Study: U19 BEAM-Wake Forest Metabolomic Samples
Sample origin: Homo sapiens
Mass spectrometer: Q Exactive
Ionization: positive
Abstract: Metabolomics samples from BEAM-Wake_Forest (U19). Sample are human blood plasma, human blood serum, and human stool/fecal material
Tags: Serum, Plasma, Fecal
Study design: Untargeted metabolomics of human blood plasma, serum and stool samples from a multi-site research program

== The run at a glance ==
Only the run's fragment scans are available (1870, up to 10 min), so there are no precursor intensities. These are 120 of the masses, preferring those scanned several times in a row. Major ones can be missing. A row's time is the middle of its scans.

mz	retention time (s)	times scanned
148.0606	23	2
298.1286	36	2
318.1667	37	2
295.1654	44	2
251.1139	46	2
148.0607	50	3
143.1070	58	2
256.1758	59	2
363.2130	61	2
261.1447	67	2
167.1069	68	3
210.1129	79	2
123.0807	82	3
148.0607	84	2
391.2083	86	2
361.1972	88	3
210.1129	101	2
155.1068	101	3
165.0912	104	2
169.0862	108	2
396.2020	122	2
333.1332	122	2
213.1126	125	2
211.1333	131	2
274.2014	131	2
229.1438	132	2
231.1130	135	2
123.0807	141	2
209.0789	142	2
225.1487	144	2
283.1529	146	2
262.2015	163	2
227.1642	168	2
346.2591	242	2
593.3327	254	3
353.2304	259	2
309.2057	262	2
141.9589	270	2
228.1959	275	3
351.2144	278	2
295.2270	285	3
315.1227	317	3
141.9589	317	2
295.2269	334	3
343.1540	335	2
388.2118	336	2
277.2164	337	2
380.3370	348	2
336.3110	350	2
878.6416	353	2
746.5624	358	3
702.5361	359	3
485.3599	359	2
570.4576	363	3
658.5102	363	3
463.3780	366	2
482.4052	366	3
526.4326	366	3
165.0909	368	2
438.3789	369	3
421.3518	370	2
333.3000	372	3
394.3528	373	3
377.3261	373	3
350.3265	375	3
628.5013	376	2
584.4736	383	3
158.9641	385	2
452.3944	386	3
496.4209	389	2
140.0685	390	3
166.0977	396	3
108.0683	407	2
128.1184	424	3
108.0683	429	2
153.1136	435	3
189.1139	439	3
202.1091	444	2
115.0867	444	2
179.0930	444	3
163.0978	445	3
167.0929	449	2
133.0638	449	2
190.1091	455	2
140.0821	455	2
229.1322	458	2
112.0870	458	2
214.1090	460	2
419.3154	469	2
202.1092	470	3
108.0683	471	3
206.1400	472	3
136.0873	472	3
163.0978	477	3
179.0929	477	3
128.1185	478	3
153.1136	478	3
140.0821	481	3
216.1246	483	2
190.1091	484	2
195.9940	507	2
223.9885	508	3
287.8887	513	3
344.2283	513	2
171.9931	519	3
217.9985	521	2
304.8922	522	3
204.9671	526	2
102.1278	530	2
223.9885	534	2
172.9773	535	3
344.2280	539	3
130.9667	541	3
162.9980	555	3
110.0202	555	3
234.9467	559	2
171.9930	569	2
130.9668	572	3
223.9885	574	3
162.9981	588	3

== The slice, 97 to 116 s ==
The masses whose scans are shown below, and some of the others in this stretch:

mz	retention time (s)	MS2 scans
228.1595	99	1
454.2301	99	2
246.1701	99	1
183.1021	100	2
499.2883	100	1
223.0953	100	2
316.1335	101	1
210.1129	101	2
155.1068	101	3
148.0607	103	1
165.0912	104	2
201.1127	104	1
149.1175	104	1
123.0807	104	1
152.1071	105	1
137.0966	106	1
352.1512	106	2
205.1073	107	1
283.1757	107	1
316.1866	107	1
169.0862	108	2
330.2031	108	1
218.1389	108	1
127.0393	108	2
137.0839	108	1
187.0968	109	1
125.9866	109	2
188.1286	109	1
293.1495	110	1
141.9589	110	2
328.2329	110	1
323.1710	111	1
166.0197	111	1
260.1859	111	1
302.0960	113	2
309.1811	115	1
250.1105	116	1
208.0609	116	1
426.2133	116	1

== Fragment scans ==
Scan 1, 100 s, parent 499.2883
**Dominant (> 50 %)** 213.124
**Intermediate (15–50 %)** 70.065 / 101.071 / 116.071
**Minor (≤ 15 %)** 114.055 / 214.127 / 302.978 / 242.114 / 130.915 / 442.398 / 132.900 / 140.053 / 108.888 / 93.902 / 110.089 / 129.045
By mass alone: 116.071 C5H10NO2+, 114.055 C5H8NO2+, 101.071 C4H9N2O+, 70.065 C4H8N+. Often a marker: 70.065 (proline immonium); isomers are possible.

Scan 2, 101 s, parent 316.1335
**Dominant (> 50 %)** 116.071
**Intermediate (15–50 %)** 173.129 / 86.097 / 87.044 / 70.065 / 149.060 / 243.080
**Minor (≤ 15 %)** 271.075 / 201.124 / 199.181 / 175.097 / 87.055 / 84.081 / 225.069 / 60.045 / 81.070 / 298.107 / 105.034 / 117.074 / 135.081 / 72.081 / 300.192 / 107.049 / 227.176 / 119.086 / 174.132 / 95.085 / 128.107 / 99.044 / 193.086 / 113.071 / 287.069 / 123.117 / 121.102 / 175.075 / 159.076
Neutral losses: C2H7N to 271.075. By mass alone: 173.129 C8H17N2O2+, 116.071 C5H10NO2+, 87.055 C3H7N2O+, 87.044 C4H7O2+, 86.097 C5H12N+, 84.081 C5H10N+, 81.070 C6H9+, 70.065 C4H8N+, 60.045 C2H6NO+. Often a marker: 86.097 (leucine or isoleucine immonium), 70.065 (proline immonium); isomers are possible.

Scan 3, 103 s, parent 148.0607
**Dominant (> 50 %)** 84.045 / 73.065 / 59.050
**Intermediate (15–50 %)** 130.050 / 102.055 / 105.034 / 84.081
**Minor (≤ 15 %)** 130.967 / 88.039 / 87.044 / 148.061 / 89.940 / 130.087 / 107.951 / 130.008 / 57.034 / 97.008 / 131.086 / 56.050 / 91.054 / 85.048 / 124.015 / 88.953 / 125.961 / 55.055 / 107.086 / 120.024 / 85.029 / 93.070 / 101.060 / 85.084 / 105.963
[M+H]+ of C5H9NO4; best candidate, uncertain: glutamic acid, NC(CCC(=O)O)C(=O)O. A better scan would help confirm this. Estimated probability 0.54.
Fragment ions:
- 57.034 C3H5O+
- 59.050 C3H7O+
- 73.065 C4H9O+
- 84.045 C4H6NO+
- 87.044 C4H7O2+
- 88.039 C3H6NO2+
- 102.055 C4H8NO2+
- 130.050 C5H8NO3+
- 148.061 C5H10NO4+ precursor
Structure candidates for C5H9NO4 [M+H]+, most likely first:
- 0.54 glutamic acid, NC(CCC(=O)O)C(=O)O
- 0.46 not listed

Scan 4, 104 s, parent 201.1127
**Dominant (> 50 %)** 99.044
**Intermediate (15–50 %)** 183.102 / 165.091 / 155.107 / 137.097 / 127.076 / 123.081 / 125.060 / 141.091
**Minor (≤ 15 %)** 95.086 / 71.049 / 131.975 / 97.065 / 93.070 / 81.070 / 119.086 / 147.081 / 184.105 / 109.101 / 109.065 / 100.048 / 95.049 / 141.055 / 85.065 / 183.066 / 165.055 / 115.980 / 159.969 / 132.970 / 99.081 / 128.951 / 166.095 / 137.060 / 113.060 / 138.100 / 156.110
Ion formula C10H17O4+; adduct and structure open. Estimated probability 1.00.
Fragment ions:
- 71.049 C4H7O+
- 81.070 C6H9+
- 93.070 C7H9+
- 95.049 C6H7O+
- 95.086 C7H11+
- 97.065 C6H9O+
- 99.044 C5H7O2+
- 109.065 C7H9O+
- 109.101 C8H13+
- 119.086 C9H11+
- 123.081 C8H11O+
- 125.060 C7H9O2+
- 127.076 C7H11O2+
- 137.097 C9H13O+
- 141.055 C7H9O3+
- 141.091 C8H13O2+
- 147.081 C10H11O+
- 155.107 C9H15O2+
- 165.091 C10H13O2+
- 183.102 C10H15O3+

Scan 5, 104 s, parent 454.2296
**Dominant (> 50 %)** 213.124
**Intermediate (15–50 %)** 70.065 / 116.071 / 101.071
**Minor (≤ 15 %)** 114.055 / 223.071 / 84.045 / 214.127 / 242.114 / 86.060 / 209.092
Ion formula C20H32N5O7+; adduct and structure open. Estimated probability 0.98. Class: Polypeptides.
Fragment ions:
- 70.065 C4H8N+
- 84.045 C4H6NO+
- 86.060 C4H8NO+
- 101.071 C4H9N2O+
- 114.055 C5H8NO2+
- 116.071 C5H10NO2+
- 213.124 C10H17N2O3+
- 223.071 C10H11N2O4+
- 242.114 C10H16N3O4+

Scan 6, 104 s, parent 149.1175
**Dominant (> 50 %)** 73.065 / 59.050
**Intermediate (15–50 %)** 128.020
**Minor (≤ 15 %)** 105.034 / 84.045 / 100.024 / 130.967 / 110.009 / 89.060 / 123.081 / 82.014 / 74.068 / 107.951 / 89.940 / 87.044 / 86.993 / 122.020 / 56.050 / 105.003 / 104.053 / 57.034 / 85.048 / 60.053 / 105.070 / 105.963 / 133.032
C7H17O3+; most likely C7H16O3 as [M+H]+. No structure assigned. Estimated probability 0.96. Class: Organooxygen compounds.
Fragment ions:
- 59.050 C3H7O+
- 73.065 C4H9O+
- 89.060 C4H9O2+

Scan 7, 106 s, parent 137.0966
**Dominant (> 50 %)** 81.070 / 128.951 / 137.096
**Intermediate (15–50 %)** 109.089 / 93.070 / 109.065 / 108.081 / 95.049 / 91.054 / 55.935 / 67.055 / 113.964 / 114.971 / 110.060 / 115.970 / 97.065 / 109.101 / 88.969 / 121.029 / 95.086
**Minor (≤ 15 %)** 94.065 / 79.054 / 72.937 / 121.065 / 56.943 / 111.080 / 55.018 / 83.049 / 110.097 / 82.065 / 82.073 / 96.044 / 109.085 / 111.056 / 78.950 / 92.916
Ion formula C9H13O+; adduct and structure open. Estimated probability 1.00.
Fragment ions:
- 55.018 C3H3O+
- 67.055 C5H7+
- 79.054 C6H7+
- 81.070 C6H9+
- 83.049 C5H7O+
- 91.054 C7H7+
- 93.070 C7H9+
- 95.049 C6H7O+
- 95.086 C7H11+
- 97.065 C6H9O+
- 109.065 C7H9O+
- 109.101 C8H13+
- 111.080 C7H11O+
- 121.065 C8H9O+
- 137.096 C9H13O+ precursor

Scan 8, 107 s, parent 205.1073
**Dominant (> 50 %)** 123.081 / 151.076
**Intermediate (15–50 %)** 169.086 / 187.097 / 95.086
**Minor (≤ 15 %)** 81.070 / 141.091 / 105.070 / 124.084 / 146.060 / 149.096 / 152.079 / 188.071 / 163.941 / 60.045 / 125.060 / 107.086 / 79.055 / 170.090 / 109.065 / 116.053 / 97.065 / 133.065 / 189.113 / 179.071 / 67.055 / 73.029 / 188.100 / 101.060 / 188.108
C9H17O5+; most likely C9H16O5 as [M+H]+. No structure assigned. Estimated probability 0.96.
Fragment ions:
- 81.070 C6H9+
- 95.086 C7H11+
- 105.070 C8H9+
- 123.081 C8H11O+
- 141.091 C8H13O2+
- 151.076 C9H11O2+
- 169.086 C9H13O3+
- 187.097 C9H15O4+

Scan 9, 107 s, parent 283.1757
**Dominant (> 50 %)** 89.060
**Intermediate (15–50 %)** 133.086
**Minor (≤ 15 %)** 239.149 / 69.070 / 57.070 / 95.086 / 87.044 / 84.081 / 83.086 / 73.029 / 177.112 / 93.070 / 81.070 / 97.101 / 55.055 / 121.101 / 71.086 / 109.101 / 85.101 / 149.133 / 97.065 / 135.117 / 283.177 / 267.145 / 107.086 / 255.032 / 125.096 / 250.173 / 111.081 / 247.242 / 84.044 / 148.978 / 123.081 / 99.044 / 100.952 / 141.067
Best structure, with high confidence: Hexaethylene glycol, OCCOCCOCCOCCOCCOCCO (C12H26O7, [M+H]+). Estimated probability 0.92. Class: Organooxygen compounds.
Fragment ions:
- 55.055 C4H7+
- 57.070 C4H9+
- 69.070 C5H9+
- 71.086 C5H11+
- 73.029 C3H5O2+
- 81.070 C6H9+
- 83.086 C6H11+
- 85.101 C6H13+
- 87.044 C4H7O2+
- 89.060 C4H9O2+ (piece *CCOCCO)
- 93.070 C7H9+
- 95.086 C7H11+
- 97.065 C6H9O+
- 97.101 C7H13+
- 109.101 C8H13+
- 121.101 C9H13+
- 133.086 C6H13O3+ (piece *CCOCCOCCO)
- 135.117 C10H15+
- 149.133 C11H17+
- 177.112 C8H17O4+ (piece *CCOCCOCCOCCO)
- 239.149 C10H23O6+
- 283.177 C12H27O7+ precursor
Structure candidates for C12H26O7 [M+H]+, most likely first:
- 0.92 Hexaethylene glycol, OCCOCCOCCOCCOCCOCCO
- 0.08 not listed

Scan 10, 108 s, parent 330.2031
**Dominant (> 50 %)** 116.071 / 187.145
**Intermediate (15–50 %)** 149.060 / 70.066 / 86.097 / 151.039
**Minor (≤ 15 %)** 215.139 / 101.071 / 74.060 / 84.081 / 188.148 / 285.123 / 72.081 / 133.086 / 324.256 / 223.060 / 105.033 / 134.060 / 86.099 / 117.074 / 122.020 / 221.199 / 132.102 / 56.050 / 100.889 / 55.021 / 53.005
C15H28N3O5+; most likely C15H27N3O5 as [M+H]+. No structure assigned. Estimated probability 0.97. Class: Carboxylic acids and derivatives.
Fragment ions:
- 70.066 C4H8N+
- 72.081 C4H10N+
- 74.060 C3H8NO+
- 84.081 C5H10N+
- 86.097 C5H12N+
- 101.071 C4H9N2O+
- 105.033 C7H5O+
- 116.071 C5H10NO2+
- 133.086 C6H13O3+
- 149.060 C9H9O2+
- 151.039 C8H7O3+
- 187.145 C9H19N2O2+
- 215.139 C10H19N2O3+
Structure candidates for C15H27N3O5 [M+H]+, most likely first:
- 0.17 Thr-Ile-Pro, CCC(C)C(NC(=O)C(N)C(C)O)C(=O)N1CCCC1C(=O)O
- 0.09 Thr-Leu-Pro, CC(C)CC(NC(=O)C(N)C(C)O)C(=O)N1CCCC1C(=O)O
- 0.74 not listed

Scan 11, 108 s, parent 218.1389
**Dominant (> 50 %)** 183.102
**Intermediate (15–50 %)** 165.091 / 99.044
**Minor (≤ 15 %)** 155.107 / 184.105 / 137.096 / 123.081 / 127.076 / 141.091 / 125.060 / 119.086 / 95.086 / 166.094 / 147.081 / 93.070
C10H20NO4+; most likely C10H16O4 as [M+NH4]+. No structure assigned. Estimated probability 0.99.
Fragment ions:
- 99.044 C5H7O2+
- 123.081 C8H11O+
- 125.060 C7H9O2+
- 127.076 C7H11O2+
- 137.096 C9H13O+
- 141.091 C8H13O2+
- 155.107 C9H15O2+
- 165.091 C10H13O2+
- 183.102 C10H15O3+
Structure candidates for C10H16O4 [M+NH4]+, most likely first:
- 0.18 6,9-dioxo-decanoic acid, CC(=O)CCC(=O)CCCCC(=O)O
- 0.82 not listed

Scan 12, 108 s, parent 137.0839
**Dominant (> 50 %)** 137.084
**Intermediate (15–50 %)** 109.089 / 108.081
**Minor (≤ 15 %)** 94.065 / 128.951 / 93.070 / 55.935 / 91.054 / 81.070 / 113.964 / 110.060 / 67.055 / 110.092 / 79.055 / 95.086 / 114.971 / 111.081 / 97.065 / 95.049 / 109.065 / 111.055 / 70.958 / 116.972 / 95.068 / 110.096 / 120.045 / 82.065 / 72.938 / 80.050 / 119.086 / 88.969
Neutral losses: CO to 109.089. By mass alone: 110.060 C6H8NO+, 108.081 C7H10N+, 95.086 C7H11+, 94.065 C6H8N+, 93.070 C7H9+, 91.054 C7H7+, 81.070 C6H9+, 79.055 C6H7+, 67.055 C5H7+.

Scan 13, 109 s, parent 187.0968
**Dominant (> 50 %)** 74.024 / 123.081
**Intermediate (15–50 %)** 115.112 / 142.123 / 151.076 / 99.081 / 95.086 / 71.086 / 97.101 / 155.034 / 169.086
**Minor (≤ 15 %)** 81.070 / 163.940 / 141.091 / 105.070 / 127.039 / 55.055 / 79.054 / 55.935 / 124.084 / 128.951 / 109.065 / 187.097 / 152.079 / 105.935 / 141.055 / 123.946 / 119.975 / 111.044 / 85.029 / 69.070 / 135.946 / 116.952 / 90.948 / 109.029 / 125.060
C9H15O4+; most likely C9H14O4 as [M+H]+. No structure assigned. Estimated probability 0.88.
Fragment ions:
- 55.055 C4H7+
- 71.086 C5H11+
- 79.054 C6H7+
- 81.070 C6H9+
- 95.086 C7H11+
- 97.101 C7H13+
- 99.081 C6H11O+
- 105.070 C8H9+
- 109.065 C7H9O+
- 115.112 C7H15O+
- 123.081 C8H11O+
- 127.039 C6H7O3+
- 141.055 C7H9O3+
- 141.091 C8H13O2+
- 151.076 C9H11O2+
- 169.086 C9H13O3+
- 187.097 C9H15O4+ precursor

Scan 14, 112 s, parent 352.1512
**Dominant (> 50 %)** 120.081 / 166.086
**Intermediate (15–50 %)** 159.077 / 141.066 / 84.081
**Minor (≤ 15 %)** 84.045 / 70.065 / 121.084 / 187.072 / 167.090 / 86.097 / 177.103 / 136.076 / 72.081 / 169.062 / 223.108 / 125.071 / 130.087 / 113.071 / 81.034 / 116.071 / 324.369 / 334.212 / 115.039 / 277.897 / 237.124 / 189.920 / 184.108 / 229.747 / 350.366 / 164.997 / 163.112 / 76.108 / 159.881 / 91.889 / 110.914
Likely Glu-Gly-Phe, NC(CCC(=O)O)C(=O)NCC(=O)NC(Cc1ccccc1)C(=O)O or a close isomer (C16H21N3O6, [M+H]+). Estimated probability 0.73. Class: Polypeptides.
Fragment ions:
- 70.065 C4H8N+
- 72.081 C4H10N+
- 81.034 C5H5O+
- 84.045 C4H6NO+
- 84.081 C5H10N+
- 86.097 C5H12N+
- 113.071 C5H9N2O+
- 115.039 C5H7O3+
- 116.071 C5H10NO2+
- 120.081 C8H10N+
- 125.071 C6H9N2O+
- 130.087 C6H12NO2+
- 136.076 C8H10NO+
- 141.066 C6H9N2O2+
- 159.077 C6H11N2O3+
- 166.086 C9H12NO2+
- 169.062 C7H9N2O3+
- 177.103 C10H13N2O+
- 184.108 C8H14N3O2+
- 187.072 C7H11N2O4+
- 223.108 C11H15N2O3+
- 237.124 C12H17N2O3+

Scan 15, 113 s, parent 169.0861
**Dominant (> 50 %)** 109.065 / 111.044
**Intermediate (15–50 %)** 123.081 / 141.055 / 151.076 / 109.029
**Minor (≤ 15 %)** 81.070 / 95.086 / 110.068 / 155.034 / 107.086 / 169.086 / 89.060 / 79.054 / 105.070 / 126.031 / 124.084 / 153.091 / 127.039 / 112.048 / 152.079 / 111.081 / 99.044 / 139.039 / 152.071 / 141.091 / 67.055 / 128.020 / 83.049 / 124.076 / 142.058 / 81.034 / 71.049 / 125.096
Elutes with scan 8, and the two masses fit one molecule, C9H16O5, as [M+H]+ there and [M+H-2H2O]+ here. That would make the ion C9H13O3+.
Fragment ions:
- 79.054 C6H7+
- 81.070 C6H9+
- 89.060 C4H9O2+
- 95.086 C7H11+
- 105.070 C8H9+
- 107.086 C8H11+
- 109.029 C6H5O2+
- 109.065 C7H9O+
- 111.044 C6H7O2+
- 123.081 C8H11O+
- 141.055 C7H9O3+
- 151.076 C9H11O2+
- 169.086 C9H13O3+ precursor

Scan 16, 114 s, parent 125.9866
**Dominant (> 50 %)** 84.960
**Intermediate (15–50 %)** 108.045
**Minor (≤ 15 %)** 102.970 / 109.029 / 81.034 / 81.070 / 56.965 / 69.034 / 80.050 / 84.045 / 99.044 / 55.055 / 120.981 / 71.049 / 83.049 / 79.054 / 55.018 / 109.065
Reads as calcium adduct ion (CaC3H4NO2+). Estimated probability 0.65.

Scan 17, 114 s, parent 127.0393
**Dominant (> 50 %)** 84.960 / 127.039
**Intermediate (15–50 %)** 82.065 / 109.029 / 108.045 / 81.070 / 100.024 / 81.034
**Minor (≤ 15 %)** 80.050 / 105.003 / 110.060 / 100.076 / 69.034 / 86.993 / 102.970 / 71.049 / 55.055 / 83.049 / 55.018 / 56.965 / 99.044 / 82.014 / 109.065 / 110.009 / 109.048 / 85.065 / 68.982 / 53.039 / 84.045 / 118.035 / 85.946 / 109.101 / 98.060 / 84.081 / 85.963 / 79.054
Tentative composition C6H7O3+. A better scan would help confirm this. Much of the strong signal is not assigned to this ion.

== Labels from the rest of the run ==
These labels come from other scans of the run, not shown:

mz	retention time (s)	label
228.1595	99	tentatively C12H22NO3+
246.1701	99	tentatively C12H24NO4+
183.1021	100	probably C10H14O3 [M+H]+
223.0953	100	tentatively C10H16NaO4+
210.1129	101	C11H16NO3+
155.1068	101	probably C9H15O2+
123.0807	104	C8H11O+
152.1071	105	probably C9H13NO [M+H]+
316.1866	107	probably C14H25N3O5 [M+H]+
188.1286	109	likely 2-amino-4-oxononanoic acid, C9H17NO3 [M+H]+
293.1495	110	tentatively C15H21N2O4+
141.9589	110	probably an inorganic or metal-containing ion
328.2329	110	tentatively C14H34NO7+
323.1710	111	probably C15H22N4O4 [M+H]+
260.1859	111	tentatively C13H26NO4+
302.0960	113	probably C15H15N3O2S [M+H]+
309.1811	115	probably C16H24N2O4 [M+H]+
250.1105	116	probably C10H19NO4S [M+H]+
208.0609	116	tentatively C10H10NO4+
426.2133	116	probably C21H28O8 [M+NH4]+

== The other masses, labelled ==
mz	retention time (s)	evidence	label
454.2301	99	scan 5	C20H32N5O7+
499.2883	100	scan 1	unknown
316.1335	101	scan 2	unknown
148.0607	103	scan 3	tentatively glutamic acid, C5H9NO4 [M+H]+
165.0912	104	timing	probably [M+H-2H2O]+ of the molecule that gives 218.1389 (C10H16O4)
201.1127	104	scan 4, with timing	probably [M+H]+ of the molecule that gives 218.1389 (C10H16O4)
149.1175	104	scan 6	probably C7H16O3 [M+H]+
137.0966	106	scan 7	C9H13O+
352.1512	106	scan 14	likely Glu-Gly-Phe or an isomer, C16H21N3O6 [M+H]+
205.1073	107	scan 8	probably C9H16O5 [M+H]+
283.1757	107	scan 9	Hexaethylene glycol, C12H26O7 [M+H]+, usually a lab contaminant
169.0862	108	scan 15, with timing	probably [M+H-2H2O]+ of the molecule that gives 205.1073 (C9H16O5)
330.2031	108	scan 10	probably C15H27N3O5 [M+H]+
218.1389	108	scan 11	probably C10H16O4 [M+NH4]+
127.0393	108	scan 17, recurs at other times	tentatively C6H7O3+ (the spectrum may be mixed) (perhaps background, or a peak's tail)
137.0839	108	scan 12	unknown
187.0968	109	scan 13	probably C9H14O4 [M+H]+
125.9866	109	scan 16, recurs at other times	probably a calcium adduct ion (perhaps background, or a peak's tail)
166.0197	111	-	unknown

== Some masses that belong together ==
- At 107 s, 2 masses probably come from one molecule, C9H16O5: 205.1073 [M+H]+ and 169.0862 [M+H-2H2O]+.
- At 108 s, 3 masses probably come from one molecule, C10H16O4: 218.1389 [M+NH4]+, 201.1127 [M+H]+ and 165.0912 [M+H-2H2O]+.